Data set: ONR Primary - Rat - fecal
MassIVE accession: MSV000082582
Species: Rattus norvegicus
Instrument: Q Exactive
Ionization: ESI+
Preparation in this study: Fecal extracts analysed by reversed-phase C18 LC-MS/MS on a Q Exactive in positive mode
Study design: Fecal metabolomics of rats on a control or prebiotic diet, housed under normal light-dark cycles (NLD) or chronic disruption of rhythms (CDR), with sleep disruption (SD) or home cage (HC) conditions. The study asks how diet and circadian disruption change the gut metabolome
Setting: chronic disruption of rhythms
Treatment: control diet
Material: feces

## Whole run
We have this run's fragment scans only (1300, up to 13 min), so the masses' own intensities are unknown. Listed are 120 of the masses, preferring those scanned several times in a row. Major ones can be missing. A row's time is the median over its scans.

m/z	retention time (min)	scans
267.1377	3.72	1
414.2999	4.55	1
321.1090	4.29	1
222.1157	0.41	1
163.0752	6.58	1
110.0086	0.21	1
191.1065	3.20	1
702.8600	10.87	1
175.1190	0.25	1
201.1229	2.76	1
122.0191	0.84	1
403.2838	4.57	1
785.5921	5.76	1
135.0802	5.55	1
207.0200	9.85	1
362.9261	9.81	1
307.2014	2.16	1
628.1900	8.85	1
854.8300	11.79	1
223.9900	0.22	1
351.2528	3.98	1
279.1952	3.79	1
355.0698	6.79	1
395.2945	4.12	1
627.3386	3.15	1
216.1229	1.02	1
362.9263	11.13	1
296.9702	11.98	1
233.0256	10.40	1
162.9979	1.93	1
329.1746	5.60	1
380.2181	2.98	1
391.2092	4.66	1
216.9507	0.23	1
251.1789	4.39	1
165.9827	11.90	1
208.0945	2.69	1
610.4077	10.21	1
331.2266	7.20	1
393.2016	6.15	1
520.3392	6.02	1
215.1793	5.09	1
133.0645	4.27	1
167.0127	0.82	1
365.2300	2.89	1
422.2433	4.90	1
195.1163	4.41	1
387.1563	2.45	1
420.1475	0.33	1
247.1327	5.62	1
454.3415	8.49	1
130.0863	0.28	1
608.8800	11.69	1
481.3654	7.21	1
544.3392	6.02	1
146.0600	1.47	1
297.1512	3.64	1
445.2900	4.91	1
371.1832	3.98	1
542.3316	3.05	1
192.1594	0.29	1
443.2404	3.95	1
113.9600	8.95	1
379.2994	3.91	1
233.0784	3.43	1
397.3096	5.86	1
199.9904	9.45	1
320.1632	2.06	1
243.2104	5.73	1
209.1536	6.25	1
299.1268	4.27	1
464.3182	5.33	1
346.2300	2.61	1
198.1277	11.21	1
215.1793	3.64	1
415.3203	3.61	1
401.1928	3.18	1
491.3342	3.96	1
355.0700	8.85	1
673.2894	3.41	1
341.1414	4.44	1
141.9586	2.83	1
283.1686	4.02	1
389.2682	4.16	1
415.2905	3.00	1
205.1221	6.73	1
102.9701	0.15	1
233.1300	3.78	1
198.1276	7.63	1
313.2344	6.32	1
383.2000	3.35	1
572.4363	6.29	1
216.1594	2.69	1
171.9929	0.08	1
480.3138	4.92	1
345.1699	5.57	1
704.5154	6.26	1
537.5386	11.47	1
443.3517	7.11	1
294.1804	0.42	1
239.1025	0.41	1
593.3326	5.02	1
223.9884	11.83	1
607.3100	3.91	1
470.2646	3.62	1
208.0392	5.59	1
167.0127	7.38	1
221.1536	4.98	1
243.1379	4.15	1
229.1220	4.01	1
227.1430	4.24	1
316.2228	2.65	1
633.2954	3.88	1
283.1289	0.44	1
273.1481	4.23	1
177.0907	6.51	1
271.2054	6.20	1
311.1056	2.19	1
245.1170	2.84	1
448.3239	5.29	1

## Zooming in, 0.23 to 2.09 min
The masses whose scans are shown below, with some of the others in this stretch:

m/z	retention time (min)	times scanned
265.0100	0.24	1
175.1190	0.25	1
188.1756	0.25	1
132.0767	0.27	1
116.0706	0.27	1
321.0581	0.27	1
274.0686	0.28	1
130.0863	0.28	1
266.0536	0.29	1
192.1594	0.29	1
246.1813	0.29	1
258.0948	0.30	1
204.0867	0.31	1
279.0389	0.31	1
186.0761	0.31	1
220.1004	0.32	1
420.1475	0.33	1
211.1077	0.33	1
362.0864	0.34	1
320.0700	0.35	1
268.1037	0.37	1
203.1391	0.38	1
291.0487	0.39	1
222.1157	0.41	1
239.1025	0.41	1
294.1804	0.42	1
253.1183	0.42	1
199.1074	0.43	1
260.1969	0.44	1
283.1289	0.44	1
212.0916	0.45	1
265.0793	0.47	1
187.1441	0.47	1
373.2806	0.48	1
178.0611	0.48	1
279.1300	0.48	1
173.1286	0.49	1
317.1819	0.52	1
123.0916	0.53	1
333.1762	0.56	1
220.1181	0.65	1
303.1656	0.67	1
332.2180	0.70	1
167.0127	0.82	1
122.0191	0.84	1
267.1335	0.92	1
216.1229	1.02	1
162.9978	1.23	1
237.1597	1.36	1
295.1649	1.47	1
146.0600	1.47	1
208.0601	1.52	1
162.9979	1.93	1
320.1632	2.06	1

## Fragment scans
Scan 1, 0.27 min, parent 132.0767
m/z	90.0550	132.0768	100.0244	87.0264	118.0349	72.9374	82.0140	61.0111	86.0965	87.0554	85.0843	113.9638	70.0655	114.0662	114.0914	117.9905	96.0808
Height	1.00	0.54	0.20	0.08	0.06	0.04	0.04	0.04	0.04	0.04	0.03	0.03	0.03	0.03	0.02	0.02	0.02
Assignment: [M+H]+ of C4H9N3O2; best candidate, uncertain: Creatine, CN(CC(=O)O)C(=N)N. Likely class: Carboxylic acids and derivatives. This scan alone may not settle the call.
Chance of each structure for C4H9N3O2 [M+H]+:
- Creatine, CN(CC(=O)O)C(=N)N: 0.55
- 2-carbamimidamidopropanoic acid, CC(NC(=N)N)C(=O)O: 0.03
- other: 0.42
Peak formulas, by exact mass:
- 90.0550 C3H8NO2+ (loss of CH2N2)
- 132.0768 C4H10N3O2+ (precursor)

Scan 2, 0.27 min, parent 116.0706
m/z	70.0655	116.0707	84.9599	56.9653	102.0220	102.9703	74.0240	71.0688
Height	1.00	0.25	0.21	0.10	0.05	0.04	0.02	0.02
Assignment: Likely Proline, O=C(O)C1CCCN1 (C5H9NO2, [M+H]+). Likely class: Carboxylic acids and derivatives. This scan alone may not settle the call.
Chance of each structure for C5H9NO2 [M+H]+:
- Proline, O=C(O)C1CCCN1: 0.87
- other: 0.13
Peak formulas, by exact mass:
- 70.0655 C4H8N+ pyrrolinium (proline/pyrrolidine immonium)
- 116.0707 C5H10NO2+ (precursor)

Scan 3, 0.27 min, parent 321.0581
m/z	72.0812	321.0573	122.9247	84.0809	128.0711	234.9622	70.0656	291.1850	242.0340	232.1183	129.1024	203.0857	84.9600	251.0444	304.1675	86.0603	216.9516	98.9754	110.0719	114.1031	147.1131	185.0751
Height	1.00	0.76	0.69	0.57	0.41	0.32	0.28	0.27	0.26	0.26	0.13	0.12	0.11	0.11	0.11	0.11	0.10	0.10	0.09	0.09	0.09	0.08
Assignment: By mass alone: 129.1024 C6H13N2O+, 128.0711 C6H10NO2+, 86.0603 C4H8NO+, 84.0809 C5H10N+, 72.0812 C4H10N+, 70.0656 C4H8N+. No confident formula. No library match.

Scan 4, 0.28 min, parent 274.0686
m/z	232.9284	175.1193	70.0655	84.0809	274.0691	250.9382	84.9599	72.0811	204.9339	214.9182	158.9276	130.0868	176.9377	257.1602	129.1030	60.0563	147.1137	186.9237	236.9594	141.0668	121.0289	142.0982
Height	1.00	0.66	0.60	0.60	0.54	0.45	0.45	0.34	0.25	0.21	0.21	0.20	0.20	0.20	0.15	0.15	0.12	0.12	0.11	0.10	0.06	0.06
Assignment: By mass alone: 130.0868 C6H12NO2+, 84.0809 C5H10N+, 72.0811 C4H10N+, 70.0655 C4H8N+. No confident formula. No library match.

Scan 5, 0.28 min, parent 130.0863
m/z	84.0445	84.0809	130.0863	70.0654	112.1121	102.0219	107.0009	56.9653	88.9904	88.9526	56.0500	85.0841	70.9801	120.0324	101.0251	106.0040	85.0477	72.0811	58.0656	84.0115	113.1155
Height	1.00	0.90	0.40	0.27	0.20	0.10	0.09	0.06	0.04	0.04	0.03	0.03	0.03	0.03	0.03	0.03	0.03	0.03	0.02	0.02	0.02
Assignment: [M+H]+ of C6H11NO2; best candidate, uncertain: Pipecolic acid, O=C(O)C1CCCCN1. Likely class: Carboxylic acids and derivatives. This scan alone may not settle the call.
Chance of each structure for C6H11NO2 [M+H]+:
- Pipecolic acid, O=C(O)C1CCCCN1: 0.57
- other: 0.43
Peak formulas, by exact mass:
- 70.0654 C4H8N+ (loss of C2H4O2)
- 84.0445 C4H6NO+ (loss of C2H6O)
- 84.0809 C5H10N+ (loss of CH2O2)
- 130.0863 C6H12NO2+ (precursor)

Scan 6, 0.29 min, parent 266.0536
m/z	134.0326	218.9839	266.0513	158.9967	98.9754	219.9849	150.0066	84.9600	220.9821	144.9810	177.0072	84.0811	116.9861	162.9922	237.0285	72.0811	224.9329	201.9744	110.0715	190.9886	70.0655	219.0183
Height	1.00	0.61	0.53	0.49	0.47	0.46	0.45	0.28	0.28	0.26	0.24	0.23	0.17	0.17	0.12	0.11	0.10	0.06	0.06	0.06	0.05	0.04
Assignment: By mass alone: 110.0715 C5H8N3+, 84.0811 C5H10N+, 72.0811 C4H10N+, 70.0655 C4H8N+. No confident formula. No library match.

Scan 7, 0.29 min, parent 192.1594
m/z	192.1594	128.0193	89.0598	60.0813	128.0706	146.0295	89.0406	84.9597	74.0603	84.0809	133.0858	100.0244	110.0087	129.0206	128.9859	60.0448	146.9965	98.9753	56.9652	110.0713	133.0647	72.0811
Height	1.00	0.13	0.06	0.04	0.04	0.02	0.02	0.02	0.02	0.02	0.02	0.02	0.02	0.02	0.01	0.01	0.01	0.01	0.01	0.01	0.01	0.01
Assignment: Ion formula probably C9H22NO3+.

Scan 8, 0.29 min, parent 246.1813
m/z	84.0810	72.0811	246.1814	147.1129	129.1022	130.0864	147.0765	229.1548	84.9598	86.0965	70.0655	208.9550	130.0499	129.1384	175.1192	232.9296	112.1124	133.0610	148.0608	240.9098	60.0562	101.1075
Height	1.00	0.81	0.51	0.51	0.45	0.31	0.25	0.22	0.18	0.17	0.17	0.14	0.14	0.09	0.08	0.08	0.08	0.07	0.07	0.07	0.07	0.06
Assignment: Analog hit: Lysyl-Isoleucine | CCC(C)C(NC(=O)C(N)CCCCN)C(=O)O | [M+H]+ | delta -14.0157 | -CH2. Ion C11H24N3O3+, neutral C11H23N3O3. The scaffold is a hypothesis.
Peak formulas, by exact mass:
- 70.0655 C4H8N+
- 72.0811 C4H10N+
- 84.0810 C5H10N+
- 86.0965 C5H12N+
- 101.1075 C5H13N2+
- 129.1022 C6H13N2O+
- 130.0499 C5H8NO3+
- 130.0864 C6H12NO2+
- 133.0610 C4H9N2O3+
- 147.0765 C5H11N2O3+ (loss of C6H13N)
- 147.1129 C6H15N2O2+ (loss of C5H9NO)
- 229.1548 C11H21N2O3+ (loss of NH3)
- 246.1814 C11H24N3O3+ (precursor)

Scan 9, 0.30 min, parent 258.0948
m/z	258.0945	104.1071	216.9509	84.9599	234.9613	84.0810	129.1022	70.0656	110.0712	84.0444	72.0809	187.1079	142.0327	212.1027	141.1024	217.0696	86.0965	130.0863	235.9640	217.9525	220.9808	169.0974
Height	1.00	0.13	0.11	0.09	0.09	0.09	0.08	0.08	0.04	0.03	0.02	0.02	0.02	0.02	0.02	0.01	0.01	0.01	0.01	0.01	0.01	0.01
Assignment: Ion formula probably C9H17NNaO6+. This ion alone may not settle the call.

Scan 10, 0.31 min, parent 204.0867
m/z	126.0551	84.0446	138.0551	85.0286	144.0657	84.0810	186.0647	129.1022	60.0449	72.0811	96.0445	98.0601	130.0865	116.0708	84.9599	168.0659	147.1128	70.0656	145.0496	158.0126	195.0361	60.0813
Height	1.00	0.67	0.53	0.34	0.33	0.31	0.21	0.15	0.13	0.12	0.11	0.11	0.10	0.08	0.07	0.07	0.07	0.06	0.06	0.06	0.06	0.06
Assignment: [M+H-H2O]+ of C8H15NO6; best candidate, uncertain: N-acetylglucosamine, CC(=O)NC1C(O)OC(CO)C(O)C1O. Likely class: Organooxygen compounds.
Chance of each structure:
- N-acetylglucosamine, CC(=O)NC1C(O)OC(CO)C(O)C1O as [M+H-H2O]+: 0.54
- N-Acetyl-glucopyranosylamine, CC(=O)NC1OC(CO)C(O)C(O)C1O as [M+H-H2O]+: 0.09
- CC1=NC2C(O1)OC(CO)C(O)C2O as [M+H]+: 0.03
- other: 0.34
Peak formulas, by exact mass:
- 60.0449 C2H6NO+
- 60.0813 C3H10N+
- 70.0656 C4H8N+
- 72.0811 C4H10N+
- 84.0446 C4H6NO+
- 84.0810 C5H10N+
- 85.0286 C4H5O2+
- 96.0445 C5H6NO+
- 98.0601 C5H8NO+
- 116.0708 C5H10NO2+ (loss of C3H4O3)
- 126.0551 C6H8NO2+ (loss of C2H6O3)
- 130.0865 C6H12NO2+ (loss of C2H2O3)
- 138.0551 C7H8NO2+
- 144.0657 C6H10NO3+ (loss of C2H4O2)
- 145.0496 C6H9O4+ (loss of C2H5NO)
- 168.0659 C8H10NO3+ (loss of 2 H2O)

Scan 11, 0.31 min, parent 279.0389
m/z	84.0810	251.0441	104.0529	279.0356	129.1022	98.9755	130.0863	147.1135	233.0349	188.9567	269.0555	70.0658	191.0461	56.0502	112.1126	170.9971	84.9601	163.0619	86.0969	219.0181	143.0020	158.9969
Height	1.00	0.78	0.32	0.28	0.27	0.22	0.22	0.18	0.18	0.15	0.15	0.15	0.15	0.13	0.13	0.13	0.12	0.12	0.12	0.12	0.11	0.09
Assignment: Likely calcium adduct ion: CaC8H15O8+.

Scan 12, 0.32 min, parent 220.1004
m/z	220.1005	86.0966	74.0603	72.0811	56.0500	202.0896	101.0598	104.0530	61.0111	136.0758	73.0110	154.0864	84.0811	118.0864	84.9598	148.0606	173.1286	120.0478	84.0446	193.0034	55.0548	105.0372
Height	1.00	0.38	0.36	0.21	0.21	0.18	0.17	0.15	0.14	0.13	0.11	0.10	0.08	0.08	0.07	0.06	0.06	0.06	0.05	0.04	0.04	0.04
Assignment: Ion C9H18NO3S+, likely [M+H]+ of C9H17NO3S; structure open. Likely class: Carboxylic acids and derivatives.
Peak formulas, by exact mass:
- 55.0548 C4H7+
- 56.0500 C3H6N+
- 61.0111 C2H5S+
- 72.0811 C4H10N+
- 73.0110 C3H5S+
- 74.0603 C3H8NO+
- 84.0446 C4H6NO+
- 84.0811 C5H10N+
- 86.0966 C5H12N+
- 101.0598 C5H9O2+
- 104.0530 C4H10NS+
- 105.0372 C4H9OS+
- 118.0864 C5H12NO2+
- 120.0478 C4H10NOS+
- 136.0758 C8H10NO+
- 154.0864 C8H12NO2+
- 202.0896 C9H16NO2S+ (loss of H2O)
- 220.1005 C9H18NO3S+ (precursor)

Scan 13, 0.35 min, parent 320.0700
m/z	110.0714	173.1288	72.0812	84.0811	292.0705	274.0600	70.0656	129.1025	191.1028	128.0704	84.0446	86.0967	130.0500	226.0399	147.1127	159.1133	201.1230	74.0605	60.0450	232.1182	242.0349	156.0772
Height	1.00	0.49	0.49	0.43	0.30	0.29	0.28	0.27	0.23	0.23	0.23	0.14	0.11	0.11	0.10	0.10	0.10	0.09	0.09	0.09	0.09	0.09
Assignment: By mass alone: 130.0500 C5H8NO3+, 128.0704 C6H10NO2+, 110.0714 C5H8N3+, 86.0967 C5H12N+, 84.0811 C5H10N+, 84.0446 C4H6NO+, 74.0605 C3H8NO+, 72.0812 C4H10N+, 70.0656 C4H8N+, 60.0450 C2H6NO+. No confident formula. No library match.

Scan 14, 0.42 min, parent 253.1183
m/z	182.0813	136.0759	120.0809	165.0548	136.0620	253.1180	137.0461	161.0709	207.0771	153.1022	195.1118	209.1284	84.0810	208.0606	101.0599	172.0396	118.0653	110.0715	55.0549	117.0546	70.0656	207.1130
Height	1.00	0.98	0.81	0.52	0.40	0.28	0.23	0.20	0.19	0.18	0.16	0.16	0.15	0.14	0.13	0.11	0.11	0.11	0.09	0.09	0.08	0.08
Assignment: Ion C12H17N2O4+, likely [M+H]+ of C12H16N2O4; structure open.
Peak formulas, by exact mass:
- 55.0549 C4H7+
- 70.0656 C4H8N+
- 84.0810 C5H10N+
- 101.0599 C5H9O2+
- 117.0546 C5H9O3+
- 118.0653 C8H8N+
- 120.0809 C8H10N+
- 136.0759 C8H10NO+
- 153.1022 C8H13N2O+
- 161.0709 C9H9N2O+ (loss of C3H8O3)
- 165.0548 C9H9O3+ (loss of C3H8N2O)
- 172.0396 C10H6NO2+
- 182.0813 C9H12NO3+ (loss of C3H5NO)
- 207.0771 C10H11N2O3+ (loss of C2H6O)
- 207.1130 C11H15N2O2+ (loss of CH2O2)
- 208.0606 C10H10NO4+ (loss of C2H7N)
- 209.1284 C11H17N2O2+ (loss of CO2)
- 253.1180 C12H17N2O4+ (precursor)

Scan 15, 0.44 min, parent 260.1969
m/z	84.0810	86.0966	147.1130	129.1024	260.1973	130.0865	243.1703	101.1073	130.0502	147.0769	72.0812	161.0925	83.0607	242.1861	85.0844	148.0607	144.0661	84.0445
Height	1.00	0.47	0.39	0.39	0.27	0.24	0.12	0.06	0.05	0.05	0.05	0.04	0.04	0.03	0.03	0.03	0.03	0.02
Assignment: Ion formula C12H26N3O3+; adduct and structure open. Likely class: Carboxylic acids and derivatives.
Peak formulas, by exact mass:
- 72.0812 C4H10N+
- 84.0810 C5H10N+
- 86.0966 C5H12N+
- 101.1073 C5H13N2+
- 129.1024 C6H13N2O+
- 130.0502 C5H8NO3+
- 130.0865 C6H12NO2+
- 147.0769 C5H11N2O3+
- 147.1130 C6H15N2O2+
- 243.1703 C12H23N2O3+ (loss of NH3)
- 260.1973 C12H26N3O3+ (precursor)

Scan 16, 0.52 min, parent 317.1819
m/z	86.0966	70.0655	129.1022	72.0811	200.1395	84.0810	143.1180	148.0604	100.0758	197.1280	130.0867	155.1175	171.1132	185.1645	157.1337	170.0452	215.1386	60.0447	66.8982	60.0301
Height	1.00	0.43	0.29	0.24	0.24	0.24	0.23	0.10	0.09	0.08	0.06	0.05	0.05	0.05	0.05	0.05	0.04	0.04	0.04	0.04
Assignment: Ion C13H25N4O5+, likely [M+H]+ of C13H24N4O5; structure open.
Peak formulas, by exact mass:
- 70.0655 C4H8N+
- 72.0811 C4H10N+
- 84.0810 C5H10N+
- 86.0966 C5H12N+
- 100.0758 C5H10NO+
- 129.1022 C6H13N2O+
- 130.0867 C6H12NO2+
- 143.1180 C7H15N2O+
- 148.0604 C5H10NO4+
- 155.1175 C8H15N2O+
- 157.1337 C8H17N2O+
- 170.0452 C7H8NO4+
- 171.1132 C8H15N2O2+
- 185.1645 C10H21N2O+
- 197.1280 C10H17N2O2+
- 200.1395 C9H18N3O2+
- 215.1386 C10H19N2O3+

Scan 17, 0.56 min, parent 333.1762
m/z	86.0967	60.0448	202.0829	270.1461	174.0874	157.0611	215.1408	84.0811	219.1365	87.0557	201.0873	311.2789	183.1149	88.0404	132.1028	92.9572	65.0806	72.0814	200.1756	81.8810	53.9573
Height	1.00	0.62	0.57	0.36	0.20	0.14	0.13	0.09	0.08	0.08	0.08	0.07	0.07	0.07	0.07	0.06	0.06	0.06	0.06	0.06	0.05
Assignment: Ion C13H25N4O6+, likely [M+H]+ of C13H24N4O6; structure open.
Peak formulas, by exact mass:
- 60.0448 C2H6NO+
- 72.0814 C4H10N+
- 84.0811 C5H10N+
- 86.0967 C5H12N+
- 87.0557 C3H7N2O+
- 88.0404 C3H6NO2+
- 132.1028 C6H14NO2+
- 157.0611 C6H9N2O3+
- 174.0874 C6H12N3O3+
- 200.1756 C10H22N3O+
- 201.0873 C8H13N2O4+
- 202.0829 C7H12N3O4+
- 270.1461 C12H20N3O4+ (loss of CH5NO2)

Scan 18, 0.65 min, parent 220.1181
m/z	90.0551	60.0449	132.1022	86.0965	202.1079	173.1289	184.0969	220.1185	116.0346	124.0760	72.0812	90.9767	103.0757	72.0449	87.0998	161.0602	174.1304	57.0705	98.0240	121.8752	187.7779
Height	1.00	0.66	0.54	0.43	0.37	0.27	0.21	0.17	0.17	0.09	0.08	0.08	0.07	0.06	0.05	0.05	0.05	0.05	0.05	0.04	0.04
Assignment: Likely pantothenic acid, CC(C)(CO)C(O)C(=O)NCCC(=O)O (C9H17NO5, [M+H]+).
Chance of each structure for C9H17NO5 [M+H]+:
- pantothenic acid, CC(C)(CO)C(O)C(=O)NCCC(=O)O: 0.82
- other: 0.18
Peak formulas, by exact mass:
- 57.0705 C4H9+
- 60.0449 C2H6NO+
- 72.0449 C3H6NO+
- 72.0812 C4H10N+
- 86.0965 C5H12N+
- 90.0551 C3H8NO2+
- 98.0240 C4H4NO2+
- 103.0757 C5H11O2+ (piece *C(O)C(C)(C)CO)
- 116.0346 C4H6NO3+ (piece *C(=O)NCCC(=O)O)
- 124.0760 C7H10NO+
- 132.1022 C6H14NO2+ (loss of C3H4O3)
- 184.0969 C9H14NO3+ (loss of 2 H2O)
- 202.1079 C9H16NO4+ (loss of H2O)
- 220.1185 C9H18NO5+ (precursor)

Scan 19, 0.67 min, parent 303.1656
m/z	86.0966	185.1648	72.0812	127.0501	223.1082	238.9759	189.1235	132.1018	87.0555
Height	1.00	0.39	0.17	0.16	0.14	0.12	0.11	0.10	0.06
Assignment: Ion C12H23N4O5+, likely [M+H]+ of C12H22N4O5; structure open.
Peak formulas, by exact mass:
- 72.0812 C4H10N+
- 86.0966 C5H12N+
- 87.0555 C3H7N2O+
- 127.0501 C5H7N2O2+
- 132.1018 C6H14NO2+
- 185.1648 C10H21N2O+
- 189.1235 C8H17N2O3+
- 223.1082 C11H15N2O3+

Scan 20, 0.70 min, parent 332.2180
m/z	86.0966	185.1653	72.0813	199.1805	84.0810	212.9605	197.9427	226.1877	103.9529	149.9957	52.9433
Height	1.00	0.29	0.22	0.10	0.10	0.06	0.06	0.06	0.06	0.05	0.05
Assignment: Ion C15H30N3O5+, likely [M+H]+ of C15H29N3O5; structure open.
Chance of each structure for C15H29N3O5 [M+H]+:
- Leu-Val-Thr, CC(C)CC(N)C(=O)NC(C(=O)NC(C(=O)O)C(C)O)C(C)C: 0.08
- Ile-Val-Thr, CCC(C)C(N)C(=O)NC(C(=O)NC(C(=O)O)C(C)O)C(C)C: 0.03
- other: 0.89
Peak formulas, by exact mass:
- 72.0813 C4H10N+
- 84.0810 C5H10N+
- 86.0966 C5H12N+
- 185.1653 C10H21N2O+
- 199.1805 C11H23N2O+

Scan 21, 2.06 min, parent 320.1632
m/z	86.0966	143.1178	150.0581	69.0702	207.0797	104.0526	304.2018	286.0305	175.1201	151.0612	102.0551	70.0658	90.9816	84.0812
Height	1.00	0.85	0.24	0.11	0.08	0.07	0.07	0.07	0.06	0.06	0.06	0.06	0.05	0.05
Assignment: Ion C13H26N3O4S+, likely [M+H]+ of C13H25N3O4S; structure open.
Chance of each structure for C13H25N3O4S [M+H]+:
- Gly-Ile-Met, CCC(C)C(NC(=O)CN)C(=O)NC(CCSC)C(=O)O: 0.17
- other: 0.83
Peak formulas, by exact mass:
- 69.0702 C5H9+
- 70.0658 C4H8N+
- 84.0812 C5H10N+
- 86.0966 C5H12N+
- 102.0551 C4H8NO2+
- 104.0526 C4H10NS+
- 143.1178 C7H15N2O+
- 150.0581 C5H12NO2S+
- 207.0797 C7H15N2O3S+

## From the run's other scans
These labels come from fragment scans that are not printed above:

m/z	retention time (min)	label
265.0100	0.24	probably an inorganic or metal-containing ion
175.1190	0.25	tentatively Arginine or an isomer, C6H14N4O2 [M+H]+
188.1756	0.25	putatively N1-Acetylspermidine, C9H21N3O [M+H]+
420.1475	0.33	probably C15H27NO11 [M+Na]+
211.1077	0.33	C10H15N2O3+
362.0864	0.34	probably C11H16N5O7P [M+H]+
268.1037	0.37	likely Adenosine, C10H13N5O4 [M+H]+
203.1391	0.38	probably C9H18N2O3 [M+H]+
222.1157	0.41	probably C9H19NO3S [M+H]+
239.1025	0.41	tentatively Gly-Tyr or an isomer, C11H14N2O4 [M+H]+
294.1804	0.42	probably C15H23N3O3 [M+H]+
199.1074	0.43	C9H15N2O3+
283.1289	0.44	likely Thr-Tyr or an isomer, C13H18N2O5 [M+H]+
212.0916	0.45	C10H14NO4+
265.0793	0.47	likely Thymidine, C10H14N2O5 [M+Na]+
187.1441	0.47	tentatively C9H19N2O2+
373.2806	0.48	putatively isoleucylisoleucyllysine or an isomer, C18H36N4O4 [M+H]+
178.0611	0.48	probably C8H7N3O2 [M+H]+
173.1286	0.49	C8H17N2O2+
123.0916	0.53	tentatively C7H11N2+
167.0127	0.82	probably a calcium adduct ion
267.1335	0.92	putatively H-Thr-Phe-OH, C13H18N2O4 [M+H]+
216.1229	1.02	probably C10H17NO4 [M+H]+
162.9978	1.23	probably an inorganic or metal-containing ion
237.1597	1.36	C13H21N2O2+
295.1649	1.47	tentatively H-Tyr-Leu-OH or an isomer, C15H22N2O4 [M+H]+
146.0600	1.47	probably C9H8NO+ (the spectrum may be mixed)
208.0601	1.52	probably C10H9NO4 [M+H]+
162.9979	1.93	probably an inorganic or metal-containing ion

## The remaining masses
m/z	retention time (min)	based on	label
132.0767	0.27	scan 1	tentatively Creatine, C4H9N3O2 [M+H]+
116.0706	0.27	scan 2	likely Proline, C5H9NO2 [M+H]+
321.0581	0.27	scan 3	not assigned
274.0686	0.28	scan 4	not assigned
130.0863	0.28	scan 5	tentatively Pipecolic acid, C6H11NO2 [M+H]+
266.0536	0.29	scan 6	not assigned
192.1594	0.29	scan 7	tentatively C9H22NO3+
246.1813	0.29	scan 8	probably C11H23N3O3 [M+H]+
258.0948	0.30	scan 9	tentatively C9H17NNaO6+
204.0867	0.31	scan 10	tentatively N-acetylglucosamine, C8H15NO6 [M+H-H2O]+
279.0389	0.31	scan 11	probably a calcium adduct ion
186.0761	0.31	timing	probably [M+H-2H2O]+ of the molecule that gives 204.0867 (tentatively N-acetylglucosamine)
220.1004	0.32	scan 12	probably C9H17NO3S [M+H]+
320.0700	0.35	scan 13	not assigned
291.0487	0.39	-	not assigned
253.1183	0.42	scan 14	probably C12H16N2O4 [M+H]+
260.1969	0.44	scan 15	C12H26N3O3+
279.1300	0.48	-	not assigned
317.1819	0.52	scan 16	probably C13H24N4O5 [M+H]+
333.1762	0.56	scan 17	probably C13H24N4O6 [M+H]+
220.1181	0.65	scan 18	likely pantothenic acid, C9H17NO5 [M+H]+
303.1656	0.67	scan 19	probably C12H22N4O5 [M+H]+
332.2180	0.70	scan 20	probably C15H29N3O5 [M+H]+
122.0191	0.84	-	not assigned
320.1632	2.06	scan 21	probably C13H25N3O4S [M+H]+

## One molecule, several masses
- At 0.31 min, 2 masses probably come from one molecule, tentatively N-acetylglucosamine (C8H15NO6): 204.0867 [M+H-H2O]+ and 186.0761 [M+H-2H2O]+.